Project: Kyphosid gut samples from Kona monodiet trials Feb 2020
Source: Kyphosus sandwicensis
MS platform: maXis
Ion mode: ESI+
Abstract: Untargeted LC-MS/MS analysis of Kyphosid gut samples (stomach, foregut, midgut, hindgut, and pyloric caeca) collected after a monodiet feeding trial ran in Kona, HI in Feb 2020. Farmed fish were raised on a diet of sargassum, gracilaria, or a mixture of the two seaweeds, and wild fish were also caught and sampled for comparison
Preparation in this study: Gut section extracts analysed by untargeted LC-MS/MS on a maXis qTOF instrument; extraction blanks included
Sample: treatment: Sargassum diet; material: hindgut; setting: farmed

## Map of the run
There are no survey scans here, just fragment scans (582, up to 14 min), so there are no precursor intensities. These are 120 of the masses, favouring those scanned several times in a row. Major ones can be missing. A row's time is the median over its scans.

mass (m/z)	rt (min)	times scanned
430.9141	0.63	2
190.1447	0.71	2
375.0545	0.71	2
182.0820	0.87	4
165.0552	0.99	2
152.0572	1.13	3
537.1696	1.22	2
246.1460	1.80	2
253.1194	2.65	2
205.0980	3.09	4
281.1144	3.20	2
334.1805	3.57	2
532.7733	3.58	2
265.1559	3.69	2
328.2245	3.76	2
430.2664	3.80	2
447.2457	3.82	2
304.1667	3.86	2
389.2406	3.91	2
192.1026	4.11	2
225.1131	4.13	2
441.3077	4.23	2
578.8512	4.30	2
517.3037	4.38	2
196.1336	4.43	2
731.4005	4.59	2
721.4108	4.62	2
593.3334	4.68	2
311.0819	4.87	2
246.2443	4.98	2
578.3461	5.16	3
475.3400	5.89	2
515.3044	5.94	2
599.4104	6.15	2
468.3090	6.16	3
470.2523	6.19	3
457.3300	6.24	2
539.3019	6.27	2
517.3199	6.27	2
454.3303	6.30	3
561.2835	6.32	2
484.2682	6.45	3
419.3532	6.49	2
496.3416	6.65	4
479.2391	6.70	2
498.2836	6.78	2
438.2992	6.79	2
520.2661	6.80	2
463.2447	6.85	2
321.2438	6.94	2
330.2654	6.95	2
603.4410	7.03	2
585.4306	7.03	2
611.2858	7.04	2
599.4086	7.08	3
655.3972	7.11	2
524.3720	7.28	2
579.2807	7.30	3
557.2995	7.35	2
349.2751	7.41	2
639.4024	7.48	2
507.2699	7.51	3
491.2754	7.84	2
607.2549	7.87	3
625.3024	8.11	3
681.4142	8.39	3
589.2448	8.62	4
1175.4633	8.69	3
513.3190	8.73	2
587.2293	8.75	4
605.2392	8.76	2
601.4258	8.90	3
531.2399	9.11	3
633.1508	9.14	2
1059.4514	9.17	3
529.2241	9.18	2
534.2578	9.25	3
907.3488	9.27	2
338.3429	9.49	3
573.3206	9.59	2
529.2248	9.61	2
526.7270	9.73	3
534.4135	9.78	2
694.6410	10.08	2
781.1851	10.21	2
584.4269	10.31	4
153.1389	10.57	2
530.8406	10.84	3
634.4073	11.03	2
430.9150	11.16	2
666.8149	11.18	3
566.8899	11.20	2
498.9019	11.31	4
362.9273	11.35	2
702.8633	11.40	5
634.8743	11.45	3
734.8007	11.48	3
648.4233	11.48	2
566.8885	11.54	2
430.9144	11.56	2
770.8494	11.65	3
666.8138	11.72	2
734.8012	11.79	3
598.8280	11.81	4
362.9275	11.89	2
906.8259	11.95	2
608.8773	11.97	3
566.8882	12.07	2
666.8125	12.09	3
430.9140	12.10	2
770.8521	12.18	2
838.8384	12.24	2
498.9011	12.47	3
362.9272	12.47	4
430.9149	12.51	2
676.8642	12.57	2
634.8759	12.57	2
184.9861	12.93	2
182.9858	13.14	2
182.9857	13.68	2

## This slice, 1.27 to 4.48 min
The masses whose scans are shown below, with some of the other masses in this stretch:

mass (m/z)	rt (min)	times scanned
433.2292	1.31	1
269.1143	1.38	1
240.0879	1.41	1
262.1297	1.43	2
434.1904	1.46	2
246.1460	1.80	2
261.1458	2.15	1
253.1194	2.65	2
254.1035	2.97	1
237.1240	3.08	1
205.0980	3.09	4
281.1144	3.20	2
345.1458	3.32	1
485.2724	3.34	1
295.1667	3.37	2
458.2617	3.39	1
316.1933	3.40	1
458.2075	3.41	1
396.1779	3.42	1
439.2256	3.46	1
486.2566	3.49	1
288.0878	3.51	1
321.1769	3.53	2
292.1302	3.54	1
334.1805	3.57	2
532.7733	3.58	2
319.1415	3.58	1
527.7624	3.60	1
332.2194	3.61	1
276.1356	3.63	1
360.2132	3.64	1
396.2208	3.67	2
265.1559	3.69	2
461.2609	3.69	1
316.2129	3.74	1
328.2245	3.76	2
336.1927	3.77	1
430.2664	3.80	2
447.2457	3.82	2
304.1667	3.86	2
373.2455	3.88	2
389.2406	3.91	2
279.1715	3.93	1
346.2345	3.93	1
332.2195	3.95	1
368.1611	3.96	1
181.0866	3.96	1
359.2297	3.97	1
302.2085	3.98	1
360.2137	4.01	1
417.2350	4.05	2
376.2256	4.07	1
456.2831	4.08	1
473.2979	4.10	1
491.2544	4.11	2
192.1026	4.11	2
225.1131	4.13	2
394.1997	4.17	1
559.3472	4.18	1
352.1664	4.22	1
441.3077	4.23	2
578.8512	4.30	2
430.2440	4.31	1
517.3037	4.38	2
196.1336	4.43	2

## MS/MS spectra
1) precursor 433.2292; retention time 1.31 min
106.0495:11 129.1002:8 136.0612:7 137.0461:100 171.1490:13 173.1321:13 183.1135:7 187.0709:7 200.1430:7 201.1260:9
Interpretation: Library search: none. Formula: undetermined. Fragments with one fitting formula: 173.1321 C13H17+, 171.1490 C9H19N2O+, 106.0495 C3H8NO3+.

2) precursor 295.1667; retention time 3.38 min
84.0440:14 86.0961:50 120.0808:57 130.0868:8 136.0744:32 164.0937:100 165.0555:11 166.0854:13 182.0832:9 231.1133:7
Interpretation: Likely H-Leu-Tyr-OH, CC(C)CC(N)C(=O)NC(Cc1ccc(O)cc1)C(=O)O or a close isomer (C15H22N2O4, [M+H]+).
Assigned peaks:
- 84.0440: C4H6NO+
- 86.0961: C5H12N+
- 120.0808: C8H10N+
- 130.0868: C6H12NO2+
- 164.0937: C9H12N2O+•
- 165.0555: C9H9O3+
- 166.0854: C9H12NO2+
- 231.1133: C13H15N2O2+
Ranked candidates for C15H22N2O4 [M+H]+:
- H-Leu-Tyr-OH, CC(C)CC(N)C(=O)NC(Cc1ccc(O)cc1)C(=O)O (15%)
- Ile-Tyr, CCC(C)C(N)C(=O)NC(Cc1ccc(O)cc1)C(=O)O (8%)
- 2-(6-aminohexanoylamino)-3-(4-hydroxyphenyl)propanoic acid, NCCCCCC(=O)NC(Cc1ccc(O)cc1)C(=O)O (4%)
- none of these (73%)

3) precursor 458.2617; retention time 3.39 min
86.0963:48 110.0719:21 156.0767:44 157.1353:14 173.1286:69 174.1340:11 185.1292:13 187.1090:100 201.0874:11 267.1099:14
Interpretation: Ion C20H36N5O7+, likely [M+H]+ of C20H35N5O7; structure open. This scan alone may not settle the call.
Assigned peaks:
- 86.0963: C5H12N+
- 110.0719: C5H8N3+
- 156.0767: C6H10N3O2+
- 173.1286: C8H17N2O2+
- 185.1292: C9H17N2O2+
- 201.0874: C8H13N2O4+
Ranked candidates for C20H35N5O7 [M+H]+:
- CC(C)CC(NC(=O)C(C)N)C(=O)NC(C)C(=O)N1CCCC1C(=O)NC(CO)C(=O)O (in silico) (10%)
- CCC(C)C(NC(=O)C(C)N)C(=O)NC(C)C(=O)N1CCCC1C(=O)NC(CO)C(=O)O (in silico) (4%)
- none of these (86%)

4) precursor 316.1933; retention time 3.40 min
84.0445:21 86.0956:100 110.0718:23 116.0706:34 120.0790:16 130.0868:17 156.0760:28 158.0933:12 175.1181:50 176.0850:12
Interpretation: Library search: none. Formula: undetermined. Fragments with one fitting formula: 130.0868 C6H12NO2+, 116.0706 C5H10NO2+, 84.0445 C4H6NO+. Commonly read as 84.0445 (glutamate or glutamine fragment), though other structures fit.

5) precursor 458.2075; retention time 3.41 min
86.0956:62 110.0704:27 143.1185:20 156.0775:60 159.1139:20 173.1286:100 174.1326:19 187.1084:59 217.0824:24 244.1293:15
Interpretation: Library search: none. Formula: undetermined. Fragments with one fitting formula: 173.1286 C8H17N2O2+, 143.1185 C7H15N2O+.

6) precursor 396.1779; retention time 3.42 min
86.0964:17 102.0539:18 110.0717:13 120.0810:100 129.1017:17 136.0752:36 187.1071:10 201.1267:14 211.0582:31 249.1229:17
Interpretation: Best ion formula, uncertain: C18H26N3O7+.
Assigned peaks:
- 86.0964: C5H12N+
- 110.0717: C5H8N3+
- 120.0810: C8H10N+
- 129.1017: C6H13N2O+
- 136.0752: C8H10NO+
- 187.1071: C8H15N2O3+
- 201.1267: C14H17O+
- 211.0582: C8H9N3O4+•
- 249.1229: C13H17N2O3+

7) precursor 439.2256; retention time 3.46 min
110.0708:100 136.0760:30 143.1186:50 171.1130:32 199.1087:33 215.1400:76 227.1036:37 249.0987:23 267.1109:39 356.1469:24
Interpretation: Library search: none. Formula: undetermined. Fragments with one fitting formula: 171.1130 C8H15N2O2+, 143.1186 C7H15N2O+, 136.0760 C8H10NO+, 110.0708 C5H8N3+. Commonly read as 136.0760 (tyrosine immonium), 110.0708 (histidine immonium), though other structures fit.

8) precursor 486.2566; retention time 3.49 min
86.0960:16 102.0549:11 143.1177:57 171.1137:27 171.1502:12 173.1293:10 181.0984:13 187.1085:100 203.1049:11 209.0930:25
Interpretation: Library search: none. Formula: undetermined. Fragments with one fitting formula: 102.0549 C4H8NO2+, 86.0960 C5H12N+. Commonly read as 86.0960 (leucine or isoleucine immonium), though other structures fit.

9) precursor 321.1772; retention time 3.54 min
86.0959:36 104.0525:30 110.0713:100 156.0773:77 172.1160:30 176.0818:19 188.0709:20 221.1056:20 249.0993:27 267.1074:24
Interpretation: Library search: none. Formula: undetermined. Fragments with one fitting formula: 110.0713 C5H8N3+, 86.0959 C5H12N+. Commonly read as 110.0713 (histidine immonium), 86.0959 (leucine or isoleucine immonium), though other structures fit.

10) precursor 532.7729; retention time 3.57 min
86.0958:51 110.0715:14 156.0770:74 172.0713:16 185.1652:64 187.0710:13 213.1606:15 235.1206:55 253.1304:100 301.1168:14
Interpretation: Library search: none. Formula: undetermined. Fragments with one fitting formula: 172.0713 C6H10N3O3+, 86.0958 C5H12N+. Commonly read as 86.0958 (leucine or isoleucine immonium), though other structures fit.

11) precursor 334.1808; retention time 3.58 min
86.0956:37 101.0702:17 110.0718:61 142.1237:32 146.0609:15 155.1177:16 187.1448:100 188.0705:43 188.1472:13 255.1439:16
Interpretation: Ion C14H28N3O4S+, likely [M+H]+ of C14H27N3O4S; structure open. This scan alone may not settle the call.
Assigned peaks:
- 86.0956: C5H12N+
- 101.0702: C4H9N2O+
- 110.0718: C5H8N3+
- 146.0609: C9H8NO+
- 155.1177: C8H15N2O+
- 187.1448: C9H19N2O2+
Ranked candidates for C14H27N3O4S [M+H]+:
- Ala-Ile-Met, CCC(C)C(NC(=O)C(C)N)C(=O)NC(CCSC)C(=O)O (29%)
- Ala-Leu-Met, CSCCC(NC(=O)C(CC(C)C)NC(=O)C(C)N)C(=O)O (7%)
- none of these (64%)

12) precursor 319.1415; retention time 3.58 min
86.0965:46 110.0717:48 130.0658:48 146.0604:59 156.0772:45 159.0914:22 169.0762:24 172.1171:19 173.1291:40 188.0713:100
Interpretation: [M+H]+ of C15H18N4O4; a weak lead is Asn-Trp, NC(=O)CC(N)C(=O)NC(Cc1c[nH]c2ccccc12)C(=O)O or something close to it. Likely class: Carboxylic acids and derivatives. This scan alone may not settle the call.
Assigned peaks:
- 86.0965: C5H12N+
- 110.0717: C5H8N3+
- 130.0658: C9H8N+
- 146.0604: C9H8NO+
- 156.0772: C6H10N3O2+
- 159.0914: C10H11N2+
- 169.0762: C11H9N2+
- 188.0713: C11H10NO2+

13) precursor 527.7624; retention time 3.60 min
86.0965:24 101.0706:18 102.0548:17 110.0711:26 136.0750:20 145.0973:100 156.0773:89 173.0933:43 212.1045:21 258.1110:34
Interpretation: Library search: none. Formula: undetermined. Fragments with one fitting formula: 145.0973 C6H13N2O2+, 110.0711 C5H8N3+, 102.0548 C4H8NO2+, 101.0706 C4H9N2O+, 86.0965 C5H12N+. Commonly read as 110.0711 (histidine immonium), 86.0965 (leucine or isoleucine immonium), though other structures fit.

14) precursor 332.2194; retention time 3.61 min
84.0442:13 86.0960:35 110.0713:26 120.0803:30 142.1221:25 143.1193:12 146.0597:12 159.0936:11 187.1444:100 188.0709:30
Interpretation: Ion C15H30N3O5+, likely [M+H]+ of C15H29N3O5; structure open.
Assigned peaks:
- 84.0442: C4H6NO+
- 86.0960: C5H12N+
- 110.0713: C5H8N3+
- 120.0803: C8H10N+
- 142.1221: C8H16NO+
- 146.0597: C9H8NO+
- 187.1444: C9H19N2O2+
Ranked candidates for C15H29N3O5 [M+H]+:
- Thr-Ile-Val, CCC(C)C(NC(=O)C(N)C(C)O)C(=O)NC(C(=O)O)C(C)C (10%)
- Thr-Leu-Val, CC(C)CC(NC(=O)C(N)C(C)O)C(=O)NC(C(=O)O)C(C)C (5%)
- none of these (85%)

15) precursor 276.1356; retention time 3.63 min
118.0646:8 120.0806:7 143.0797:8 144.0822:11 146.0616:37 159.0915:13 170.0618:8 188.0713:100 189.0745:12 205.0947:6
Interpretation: Likely Alanyl-tryptophan, CC(N)C(=O)NC(Cc1c[nH]c2ccccc12)C(=O)O or a close isomer (C14H17N3O3, [M+H]+). Likely class: Carboxylic acids and derivatives.
Assigned peaks:
- 118.0646: C8H8N+
- 120.0806: C8H10N+
- 159.0915: C10H11N2+
- 188.0713: C11H10NO2+ loss of C3H8N2O

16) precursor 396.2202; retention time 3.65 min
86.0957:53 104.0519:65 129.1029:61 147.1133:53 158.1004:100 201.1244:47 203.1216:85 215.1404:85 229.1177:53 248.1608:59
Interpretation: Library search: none. Formula: undetermined. Fragments with one fitting formula: 129.1029 C6H13N2O+, 86.0957 C5H12N+. Commonly read as 86.0957 (leucine or isoleucine immonium), though other structures fit.

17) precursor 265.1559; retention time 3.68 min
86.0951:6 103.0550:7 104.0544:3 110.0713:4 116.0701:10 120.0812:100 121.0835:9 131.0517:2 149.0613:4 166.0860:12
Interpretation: Likely Phenylalanylvaline, CC(C)C(NC(=O)C(N)Cc1ccccc1)C(=O)O or a close isomer (C14H20N2O3, [M+H]+). Likely class: Carboxylic acids and derivatives. This scan alone may not settle the call.
Assigned peaks:
- 103.0550: C8H7+
- 116.0701: C5H10NO2+
- 120.0812: C8H10N+
- 166.0860: C9H12NO2+ loss of C5H9NO

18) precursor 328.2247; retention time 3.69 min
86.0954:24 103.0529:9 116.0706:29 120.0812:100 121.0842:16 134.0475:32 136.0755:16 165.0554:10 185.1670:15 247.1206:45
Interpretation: Ion C16H30N3O4+, likely [M+H]+ of C16H29N3O4; structure open. This scan alone may not settle the call.
Assigned peaks:
- 86.0954: C5H12N+
- 116.0706: C5H10NO2+
- 120.0812: C8H10N+
- 134.0475: C7H6N2O+•
- 136.0755: C8H10NO+
- 165.0554: C9H9O3+

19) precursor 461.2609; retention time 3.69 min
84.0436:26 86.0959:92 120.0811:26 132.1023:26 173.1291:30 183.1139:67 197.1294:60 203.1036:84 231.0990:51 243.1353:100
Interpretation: Ion C20H37N4O8+, likely [M+H]+ of C20H36N4O8; structure open. This scan alone may not settle the call.
Assigned peaks:
- 84.0436: C4H6NO+
- 86.0959: C5H12N+
- 120.0811: C8H10N+
- 132.1023: C6H14NO2+
- 173.1291: C8H17N2O2+
- 197.1294: C10H17N2O2+
- 203.1036: C8H15N2O4+
Ranked candidates for C20H36N4O8 [M+H]+:
- CC(C)CC(NC(=O)C(CCC(=O)O)NC(=O)C(NC(=O)C(N)C(C)C)C(C)O)C(=O)O (in silico) (7%)
- CCC(C)C(NC(=O)C(CCC(=O)O)NC(=O)C(NC(=O)C(N)C(C)C)C(C)O)C(=O)O (in silico) (5%)
- none of these (88%)

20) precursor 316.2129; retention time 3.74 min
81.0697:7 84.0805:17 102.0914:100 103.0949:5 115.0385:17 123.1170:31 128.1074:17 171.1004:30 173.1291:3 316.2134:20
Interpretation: Ion C16H30NO5+, likely [M+H]+ of C16H29NO5; structure open. Likely class: Fatty Acyls.
Assigned peaks:
- 81.0697: C6H9+
- 84.0805: C5H10N+
- 102.0914: C5H12NO+
- 115.0385: C5H7O3+
- 123.1170: C9H15+
- 128.1074: C7H14NO+
- 316.2134: C16H30NO5+ (precursor)
Ranked candidates for C16H29NO5 [M+H]+:
- COC(=O)CCC(=O)OCCN1C(C)(C)CC(O)CC1(C)C (11%)
- CC1(C)CC(OC(=O)CCCC(=O)O)CC(C)(C)N1CCO (in silico) (3%)
- COC(=O)CCC(=O)OC1CC(C)(C)N(CCO)C(C)(C)C1 (in silico) (3%)
- none of these (83%)

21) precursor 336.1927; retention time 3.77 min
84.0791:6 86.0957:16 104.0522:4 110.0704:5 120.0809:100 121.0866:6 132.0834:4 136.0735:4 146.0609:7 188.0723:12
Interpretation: Ion C17H26N3O4+, likely [M+H]+ of C17H25N3O4; structure open.
Assigned peaks:
- 86.0957: C5H12N+
- 110.0704: C5H8N3+
- 120.0809: C8H10N+
- 146.0609: C9H8NO+
Ranked candidates for C17H25N3O4 [M+H]+:
- Phe-Leu-Gly, CC(C)CC(NC(=O)C(N)Cc1ccccc1)C(=O)NCC(=O)O (11%)
- Phe-Ile-Gly, CCC(C)C(NC(=O)C(N)Cc1ccccc1)C(=O)NCC(=O)O (10%)
- none of these (79%)

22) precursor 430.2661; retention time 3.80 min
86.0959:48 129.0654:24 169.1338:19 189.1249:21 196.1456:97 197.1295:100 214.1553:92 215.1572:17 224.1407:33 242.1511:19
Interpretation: Ion C19H36N5O6+, likely [M+H]+ of C19H35N5O6; structure open.
Assigned peaks:
- 86.0959: C5H12N+
- 129.0654: C5H9N2O2+
- 169.1338: C9H17N2O+
- 214.1553: C10H20N3O2+
- 224.1407: C13H20O3+•
Ranked candidates for C19H35N5O6 [M+H]+:
- CC(C)CC(NC(=O)C(N)CCC(N)=O)C(=O)NC(CC(C)C)C(=O)NCC(=O)O (15%)
- none of these (85%)

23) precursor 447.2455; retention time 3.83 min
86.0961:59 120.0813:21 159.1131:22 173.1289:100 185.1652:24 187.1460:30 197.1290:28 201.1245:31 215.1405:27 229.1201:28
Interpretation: Best ion formula, uncertain: C19H35N4O8+.
Assigned peaks:
- 86.0961: C5H12N+
- 120.0813: C8H10N+
- 159.1131: C7H15N2O2+
- 173.1289: C8H17N2O2+
- 185.1652: C10H21N2O+
- 197.1290: C10H17N2O2+
- 229.1201: C13H15N3O+•

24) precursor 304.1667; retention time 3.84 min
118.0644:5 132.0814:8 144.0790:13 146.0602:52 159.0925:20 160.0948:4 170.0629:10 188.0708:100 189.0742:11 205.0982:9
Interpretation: [M+H]+ of C16H21N3O3; a weak lead is tryptophylvaline, CC(C)C(NC(=O)C(N)Cc1c[nH]c2ccccc12)C(=O)O or something close to it. Likely class: Carboxylic acids and derivatives. This scan alone may not settle the call.
Assigned peaks:
- 118.0644: C8H8N+
- 132.0814: C9H10N+
- 146.0602: C9H8NO+
- 159.0925: C10H11N2+
- 188.0708: C11H10NO2+

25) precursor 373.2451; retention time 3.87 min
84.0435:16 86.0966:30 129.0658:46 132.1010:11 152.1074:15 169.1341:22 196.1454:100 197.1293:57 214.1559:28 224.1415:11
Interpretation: Ion C17H33N4O5+, likely [M+H]+ of C17H32N4O5; structure open.
Assigned peaks:
- 84.0435: C4H6NO+
- 86.0966: C5H12N+
- 129.0658: C5H9N2O2+
- 132.1010: C6H14NO2+
- 152.1074: C9H14NO+
- 169.1341: C9H17N2O+
- 197.1293: C10H17N2O2+
- 214.1559: C10H20N3O2+
- 224.1415: C13H20O3+•
Ranked candidates for C17H32N4O5 [M+H]+:
- Gln-Ile-Leu, CCC(C)C(NC(=O)C(N)CCC(N)=O)C(=O)NC(CC(C)C)C(=O)O (13%)
- Gln-Leu-Leu, CC(C)CC(NC(=O)C(CC(C)C)NC(=O)C(N)CCC(N)=O)C(=O)O (12%)
- Gln-Leu-Ile, CCC(C)C(NC(=O)C(CC(C)C)NC(=O)C(N)CCC(N)=O)C(=O)O (8%)
- Gln-Ile-Ile, CCC(C)C(NC(=O)C(NC(=O)C(N)CCC(N)=O)C(C)CC)C(=O)O (6%)
- none of these (61%)

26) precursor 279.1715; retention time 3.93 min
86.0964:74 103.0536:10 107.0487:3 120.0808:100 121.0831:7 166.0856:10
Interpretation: [M+H]+ of C15H22N2O3; a weak lead is H-Phe-Leu-OH, CC(C)CC(NC(=O)C(N)Cc1ccccc1)C(=O)O or something close to it. Likely class: Carboxylic acids and derivatives.
Assigned peaks:
- 86.0964: C5H12N+
- 103.0536: C8H7+
- 120.0808: C8H10N+
- 166.0856: C9H12NO2+

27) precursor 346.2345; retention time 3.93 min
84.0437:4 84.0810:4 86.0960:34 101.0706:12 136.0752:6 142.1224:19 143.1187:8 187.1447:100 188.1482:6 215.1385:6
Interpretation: Ion C16H32N3O5+, likely [M+H]+ of C16H31N3O5; structure open. Likely class: Polypeptides.
Assigned peaks:
- 84.0437: C4H6NO+
- 84.0810: C5H10N+
- 86.0960: C5H12N+
- 101.0706: C4H9N2O+
- 136.0752: C8H10NO+
- 142.1224: C8H16NO+
- 143.1187: C7H15N2O+
- 187.1447: C9H19N2O2+
- 215.1385: C10H19N2O3+
Ranked candidates for C16H31N3O5 [M+H]+:
- Thr-Ile-Leu, CCC(C)C(NC(=O)C(N)C(C)O)C(=O)NC(CC(C)C)C(=O)O (10%)
- Thr-Ile-Ile, CCC(C)C(NC(=O)C(NC(=O)C(N)C(C)O)C(C)CC)C(=O)O (8%)
- Thr-Leu-Ile, CCC(C)C(NC(=O)C(CC(C)C)NC(=O)C(N)C(C)O)C(=O)O (5%)
- Thr-Leu-Leu, CC(C)CC(NC(=O)C(CC(C)C)NC(=O)C(N)C(C)O)C(=O)O (4%)
- none of these (73%)

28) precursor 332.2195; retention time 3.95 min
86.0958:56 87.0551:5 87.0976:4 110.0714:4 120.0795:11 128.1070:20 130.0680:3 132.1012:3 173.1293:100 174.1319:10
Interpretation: Ion C15H30N3O5+, likely [M+H]+ of C15H29N3O5; structure open.
Assigned peaks:
- 86.0958: C5H12N+
- 87.0551: C3H7N2O+
- 128.1070: C7H14NO+
- 173.1293: C8H17N2O2+
Ranked candidates for C15H29N3O5 [M+H]+:
- Ser-Ile-Ile, CCC(C)C(NC(=O)C(NC(=O)C(N)CO)C(C)CC)C(=O)O (16%)
- Ser-Ile-Leu, CCC(C)C(NC(=O)C(N)CO)C(=O)NC(CC(C)C)C(=O)O (10%)
- Ser-Leu-Leu, CC(C)CC(NC(=O)C(CC(C)C)NC(=O)C(N)CO)C(=O)O (4%)
- Ser-Leu-Ile, CCC(C)C(NC(=O)C(CC(C)C)NC(=O)C(N)CO)C(=O)O (4%)
- none of these (66%)

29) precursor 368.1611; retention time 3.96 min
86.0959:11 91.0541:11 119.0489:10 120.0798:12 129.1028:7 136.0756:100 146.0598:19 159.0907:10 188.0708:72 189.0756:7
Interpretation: Likely YW dipeptide, NC(Cc1ccc(O)cc1)C(=O)NC(Cc1c[nH]c2ccccc12)C(=O)O or a close isomer (C20H21N3O4, [M+H]+).
Assigned peaks:
- 86.0959: C5H12N+
- 91.0541: C7H7+
- 119.0489: C8H7O+
- 120.0798: C8H10N+
- 129.1028: C6H13N2O+
- 136.0756: C8H10NO+
- 146.0598: C9H8NO+
- 159.0907: C10H11N2+
- 188.0708: C11H10NO2+

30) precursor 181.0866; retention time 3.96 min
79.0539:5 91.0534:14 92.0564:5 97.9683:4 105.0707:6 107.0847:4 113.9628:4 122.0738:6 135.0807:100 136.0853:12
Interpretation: Ion C10H13O3+, likely [M+H]+ of C10H12O3; structure open. This scan alone may not settle the call.
Assigned peaks:
- 79.0539: C6H7+
- 91.0534: C7H7+ loss of C3H6O3
- 105.0707: C8H9+ loss of C2H4O3
- 107.0847: C8H11+ loss of C2H2O3
- 135.0807: C9H11O+ loss of CH2O2

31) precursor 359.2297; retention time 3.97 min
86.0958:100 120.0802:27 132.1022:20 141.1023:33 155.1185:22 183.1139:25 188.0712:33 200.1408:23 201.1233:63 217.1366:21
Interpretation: [M+H]+ of C16H30N4O5; a weak lead is Asn-Ile-Leu, CCC(C)C(NC(=O)C(N)CC(N)=O)C(=O)NC(CC(C)C)C(=O)O or something close to it.
Assigned peaks:
- 86.0958: C5H12N+
- 120.0802: C8H10N+
- 132.1022: C6H14NO2+
- 141.1023: C7H13N2O+
- 155.1185: C8H15N2O+
- 188.0712: C11H10NO2+
- 201.1233: C9H17N2O3+

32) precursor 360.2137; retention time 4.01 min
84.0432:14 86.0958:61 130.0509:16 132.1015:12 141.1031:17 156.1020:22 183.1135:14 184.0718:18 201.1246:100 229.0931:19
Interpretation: Ion C16H30N3O6+, likely [M+H]+ of C16H29N3O6; structure open.

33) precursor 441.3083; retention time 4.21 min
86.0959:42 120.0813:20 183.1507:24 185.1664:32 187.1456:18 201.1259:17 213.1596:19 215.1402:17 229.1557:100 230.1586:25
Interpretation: Ion C22H41N4O5+, likely [M+H]+ of C22H40N4O5; structure open. This scan alone may not settle the call.
Assigned peaks:
- 86.0959: C5H12N+
- 120.0813: C8H10N+
- 201.1259: C12H15N3+•
- 213.1596: C11H21N2O2+
- 229.1557: C11H21N2O3+

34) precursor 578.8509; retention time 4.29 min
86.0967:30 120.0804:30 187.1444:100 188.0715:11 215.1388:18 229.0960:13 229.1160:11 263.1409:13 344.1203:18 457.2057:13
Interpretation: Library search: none. Formula: undetermined. Fragments with one fitting formula: 120.0804 C8H10N+, 86.0967 C5H12N+. Commonly read as 120.0804 (phenylalanine immonium), 86.0967 (leucine or isoleucine immonium), though other structures fit.

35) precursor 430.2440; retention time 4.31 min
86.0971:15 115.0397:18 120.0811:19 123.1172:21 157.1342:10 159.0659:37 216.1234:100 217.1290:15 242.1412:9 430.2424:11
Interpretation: Likely COC(=O)CCC(=O)OCCN1C(C)(C)CC(OC(=O)CCC(=O)OC)CC1(C)C (C21H35NO8, [M+H]+).
Assigned peaks:
- 86.0971: C5H12N+
- 115.0397: C5H7O3+ (*C(=O)CCC(=O)OC)
- 120.0811: C8H10N+
- 123.1172: C9H15+
- 159.0659: C7H11O4+ (*CCOC(=O)CCC(=O)OC)
- 216.1234: C10H18NO4+
- 430.2424: C21H36NO8+ (precursor)
Ranked candidates for C21H35NO8 [M+H]+:
- COC(=O)CCC(=O)OCCN1C(C)(C)CC(OC(=O)CCC(=O)OC)CC1(C)C (75%)
- none of these (25%)

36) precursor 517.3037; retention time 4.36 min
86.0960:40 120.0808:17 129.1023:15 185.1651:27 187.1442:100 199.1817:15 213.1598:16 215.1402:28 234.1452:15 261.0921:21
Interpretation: Best ion formula, uncertain: C26H46NO7S+. The selected precursor is its M+1 isotope peak.

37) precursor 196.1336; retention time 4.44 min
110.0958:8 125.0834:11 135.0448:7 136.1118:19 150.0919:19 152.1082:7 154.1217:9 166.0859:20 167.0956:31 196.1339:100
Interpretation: Ion formula C11H18NO2+; adduct and structure open.
Assigned peaks:
- 110.0958: C7H12N+ loss of C4H6O2
- 136.1118: C9H14N+ loss of C2H4O2
- 150.0919: C9H12NO+ loss of C2H6O
- 154.1217: C9H16NO+ loss of C2H2O
- 166.0859: C9H12NO2+ loss of C2H6
- 196.1339: C11H18NO2+ (precursor)

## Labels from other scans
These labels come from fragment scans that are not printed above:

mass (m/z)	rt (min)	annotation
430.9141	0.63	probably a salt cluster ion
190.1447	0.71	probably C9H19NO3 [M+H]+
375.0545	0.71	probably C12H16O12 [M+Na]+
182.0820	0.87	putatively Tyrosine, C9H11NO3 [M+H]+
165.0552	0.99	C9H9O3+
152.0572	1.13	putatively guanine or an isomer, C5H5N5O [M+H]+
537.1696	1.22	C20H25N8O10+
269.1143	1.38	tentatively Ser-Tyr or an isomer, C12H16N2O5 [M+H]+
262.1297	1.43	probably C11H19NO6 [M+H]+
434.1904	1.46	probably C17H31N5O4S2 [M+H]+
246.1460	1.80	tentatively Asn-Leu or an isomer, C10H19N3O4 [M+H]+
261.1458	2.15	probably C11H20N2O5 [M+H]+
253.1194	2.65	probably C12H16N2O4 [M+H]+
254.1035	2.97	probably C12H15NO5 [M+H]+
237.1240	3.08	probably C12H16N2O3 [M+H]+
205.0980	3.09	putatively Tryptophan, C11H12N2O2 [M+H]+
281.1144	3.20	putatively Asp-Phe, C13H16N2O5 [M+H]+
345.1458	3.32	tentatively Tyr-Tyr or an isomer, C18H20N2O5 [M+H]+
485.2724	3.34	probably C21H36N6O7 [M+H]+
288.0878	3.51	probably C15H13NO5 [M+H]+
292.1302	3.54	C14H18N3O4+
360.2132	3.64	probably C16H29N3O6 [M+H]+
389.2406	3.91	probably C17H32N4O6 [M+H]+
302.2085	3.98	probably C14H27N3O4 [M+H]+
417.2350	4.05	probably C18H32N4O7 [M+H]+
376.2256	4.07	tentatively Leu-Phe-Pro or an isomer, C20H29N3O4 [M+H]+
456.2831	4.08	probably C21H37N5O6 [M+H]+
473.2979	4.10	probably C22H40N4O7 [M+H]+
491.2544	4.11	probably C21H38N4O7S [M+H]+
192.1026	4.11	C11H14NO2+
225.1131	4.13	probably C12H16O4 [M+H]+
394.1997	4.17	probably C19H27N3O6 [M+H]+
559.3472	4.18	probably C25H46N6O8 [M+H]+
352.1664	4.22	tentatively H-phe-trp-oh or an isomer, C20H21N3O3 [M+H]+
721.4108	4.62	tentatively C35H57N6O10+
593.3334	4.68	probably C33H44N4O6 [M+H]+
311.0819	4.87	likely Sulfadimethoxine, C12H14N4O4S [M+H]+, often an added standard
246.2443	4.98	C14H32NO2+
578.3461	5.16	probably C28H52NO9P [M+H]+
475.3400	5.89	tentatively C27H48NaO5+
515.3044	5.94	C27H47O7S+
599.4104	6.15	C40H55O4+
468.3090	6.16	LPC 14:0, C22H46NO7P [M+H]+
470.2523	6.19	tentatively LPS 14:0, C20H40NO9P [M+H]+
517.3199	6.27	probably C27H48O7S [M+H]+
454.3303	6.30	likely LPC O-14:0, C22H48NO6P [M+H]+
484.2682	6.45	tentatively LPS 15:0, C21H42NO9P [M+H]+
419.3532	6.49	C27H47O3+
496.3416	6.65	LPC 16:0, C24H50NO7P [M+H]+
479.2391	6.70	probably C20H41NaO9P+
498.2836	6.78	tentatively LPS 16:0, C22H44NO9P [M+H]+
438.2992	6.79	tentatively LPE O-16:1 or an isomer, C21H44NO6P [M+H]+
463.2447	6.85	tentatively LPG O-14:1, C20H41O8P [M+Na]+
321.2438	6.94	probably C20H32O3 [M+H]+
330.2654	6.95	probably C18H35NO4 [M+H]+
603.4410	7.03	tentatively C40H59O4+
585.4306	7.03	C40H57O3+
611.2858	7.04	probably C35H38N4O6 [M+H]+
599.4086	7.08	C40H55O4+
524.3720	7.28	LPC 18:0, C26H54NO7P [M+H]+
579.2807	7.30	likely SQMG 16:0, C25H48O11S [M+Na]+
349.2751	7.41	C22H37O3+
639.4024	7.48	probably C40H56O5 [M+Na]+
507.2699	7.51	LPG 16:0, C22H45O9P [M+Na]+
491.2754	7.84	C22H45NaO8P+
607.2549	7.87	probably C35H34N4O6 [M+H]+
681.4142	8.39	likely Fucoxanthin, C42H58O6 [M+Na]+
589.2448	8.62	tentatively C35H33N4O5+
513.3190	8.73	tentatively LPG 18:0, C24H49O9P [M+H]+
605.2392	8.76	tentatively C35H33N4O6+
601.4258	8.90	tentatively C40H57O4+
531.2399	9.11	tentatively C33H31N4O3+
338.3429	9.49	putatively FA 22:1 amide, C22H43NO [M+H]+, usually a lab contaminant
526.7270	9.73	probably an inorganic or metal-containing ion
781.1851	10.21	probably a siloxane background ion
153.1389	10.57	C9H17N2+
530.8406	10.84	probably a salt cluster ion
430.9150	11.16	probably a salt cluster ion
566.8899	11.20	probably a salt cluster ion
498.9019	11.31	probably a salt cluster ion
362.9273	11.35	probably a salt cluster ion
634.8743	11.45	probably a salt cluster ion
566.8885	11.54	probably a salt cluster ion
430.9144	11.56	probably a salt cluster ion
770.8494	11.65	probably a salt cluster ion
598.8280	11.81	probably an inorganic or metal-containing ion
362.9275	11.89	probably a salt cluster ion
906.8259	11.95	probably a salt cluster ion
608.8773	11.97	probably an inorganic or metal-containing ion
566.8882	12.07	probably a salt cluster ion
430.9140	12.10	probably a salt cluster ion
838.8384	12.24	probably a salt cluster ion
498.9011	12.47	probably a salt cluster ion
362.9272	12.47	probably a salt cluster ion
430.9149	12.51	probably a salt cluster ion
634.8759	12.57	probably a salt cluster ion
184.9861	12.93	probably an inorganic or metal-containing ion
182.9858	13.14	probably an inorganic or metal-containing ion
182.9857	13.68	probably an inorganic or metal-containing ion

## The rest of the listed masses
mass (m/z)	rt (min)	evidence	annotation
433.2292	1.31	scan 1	unassigned
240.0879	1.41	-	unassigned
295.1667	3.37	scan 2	likely H-Leu-Tyr-OH or an isomer, C15H22N2O4 [M+H]+
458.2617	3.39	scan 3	probably C20H35N5O7 [M+H]+
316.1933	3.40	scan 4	unassigned
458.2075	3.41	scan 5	unassigned
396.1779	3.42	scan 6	tentatively C18H26N3O7+
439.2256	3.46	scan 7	unassigned
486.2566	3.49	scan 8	unassigned
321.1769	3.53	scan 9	unassigned
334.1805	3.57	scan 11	probably C14H27N3O4S [M+H]+
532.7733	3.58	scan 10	unassigned
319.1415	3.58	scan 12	tentatively Asn-Trp or an isomer, C15H18N4O4 [M+H]+
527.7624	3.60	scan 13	unassigned
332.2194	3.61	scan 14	probably C15H29N3O5 [M+H]+
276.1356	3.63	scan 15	likely Alanyl-tryptophan or an isomer, C14H17N3O3 [M+H]+
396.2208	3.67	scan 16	unassigned
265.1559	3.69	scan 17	likely Phenylalanylvaline or an isomer, C14H20N2O3 [M+H]+
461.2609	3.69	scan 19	probably C20H36N4O8 [M+H]+
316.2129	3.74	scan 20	probably C16H29NO5 [M+H]+
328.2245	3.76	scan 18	probably C16H29N3O4 [M+H]+
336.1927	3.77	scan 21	probably C17H25N3O4 [M+H]+
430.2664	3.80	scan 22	probably C19H35N5O6 [M+H]+
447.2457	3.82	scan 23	tentatively C19H35N4O8+
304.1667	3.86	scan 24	tentatively tryptophylvaline or an isomer, C16H21N3O3 [M+H]+
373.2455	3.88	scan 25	probably C17H32N4O5 [M+H]+
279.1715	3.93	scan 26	tentatively H-Phe-Leu-OH or an isomer, C15H22N2O3 [M+H]+
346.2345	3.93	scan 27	probably C16H31N3O5 [M+H]+
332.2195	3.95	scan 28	probably C15H29N3O5 [M+H]+
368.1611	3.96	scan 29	likely YW dipeptide or an isomer, C20H21N3O4 [M+H]+
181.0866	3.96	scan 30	probably C10H12O3 [M+H]+
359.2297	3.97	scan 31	tentatively Asn-Ile-Leu or an isomer, C16H30N4O5 [M+H]+
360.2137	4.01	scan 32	probably C16H29N3O6 [M+H]+
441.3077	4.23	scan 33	probably C22H40N4O5 [M+H]+
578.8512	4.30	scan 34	unassigned
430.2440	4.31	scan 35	likely COC(=O)CCC(=O)OCCN1C(C)(C)CC(OC(=O)CCC(=O)OC)CC1(C)C, C21H35NO8 [M+H]+, usually a lab contaminant
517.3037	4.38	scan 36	perhaps an isotope peak of C26H46NO7S+
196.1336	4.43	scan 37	C11H18NO2+
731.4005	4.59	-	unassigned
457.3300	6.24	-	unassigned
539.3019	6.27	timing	probably [M+Na]+ of the molecule that gives 517.3199 (C27H48O7S)
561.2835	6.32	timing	probably [M+2Na-H]+ of the molecule that gives 517.3199 (C27H48O7S)
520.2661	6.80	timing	probably [M+Na]+ of the molecule that gives 498.2836 (tentatively LPS 16:0)
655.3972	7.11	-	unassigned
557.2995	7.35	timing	probably [M+H]+ of the molecule that gives 579.2807 (likely SQMG 16:0)
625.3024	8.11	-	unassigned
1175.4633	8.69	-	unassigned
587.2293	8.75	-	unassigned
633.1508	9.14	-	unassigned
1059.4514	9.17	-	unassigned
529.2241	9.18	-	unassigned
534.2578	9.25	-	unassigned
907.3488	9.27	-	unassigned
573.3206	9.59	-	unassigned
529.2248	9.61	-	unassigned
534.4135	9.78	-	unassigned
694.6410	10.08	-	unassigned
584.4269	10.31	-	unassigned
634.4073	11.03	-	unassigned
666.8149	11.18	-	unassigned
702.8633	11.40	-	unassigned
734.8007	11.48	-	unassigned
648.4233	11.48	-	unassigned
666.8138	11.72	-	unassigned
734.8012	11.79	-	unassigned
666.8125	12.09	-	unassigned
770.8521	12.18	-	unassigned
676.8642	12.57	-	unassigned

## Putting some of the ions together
- At 6.27 min, 3 masses probably come from one molecule, C27H48O7S: 517.3199 [M+H]+, 539.3019 [M+Na]+ and 561.2835 [M+2Na-H]+.
- At 6.78 min, 2 masses probably come from one molecule, tentatively LPS 16:0 (C22H44NO9P): 498.2836 [M+H]+ and 520.2661 [M+Na]+.
- At 7.30 min, 2 masses probably come from one molecule, likely SQMG 16:0 (C25H48O11S): 579.2807 [M+Na]+ and 557.2995 [M+H]+.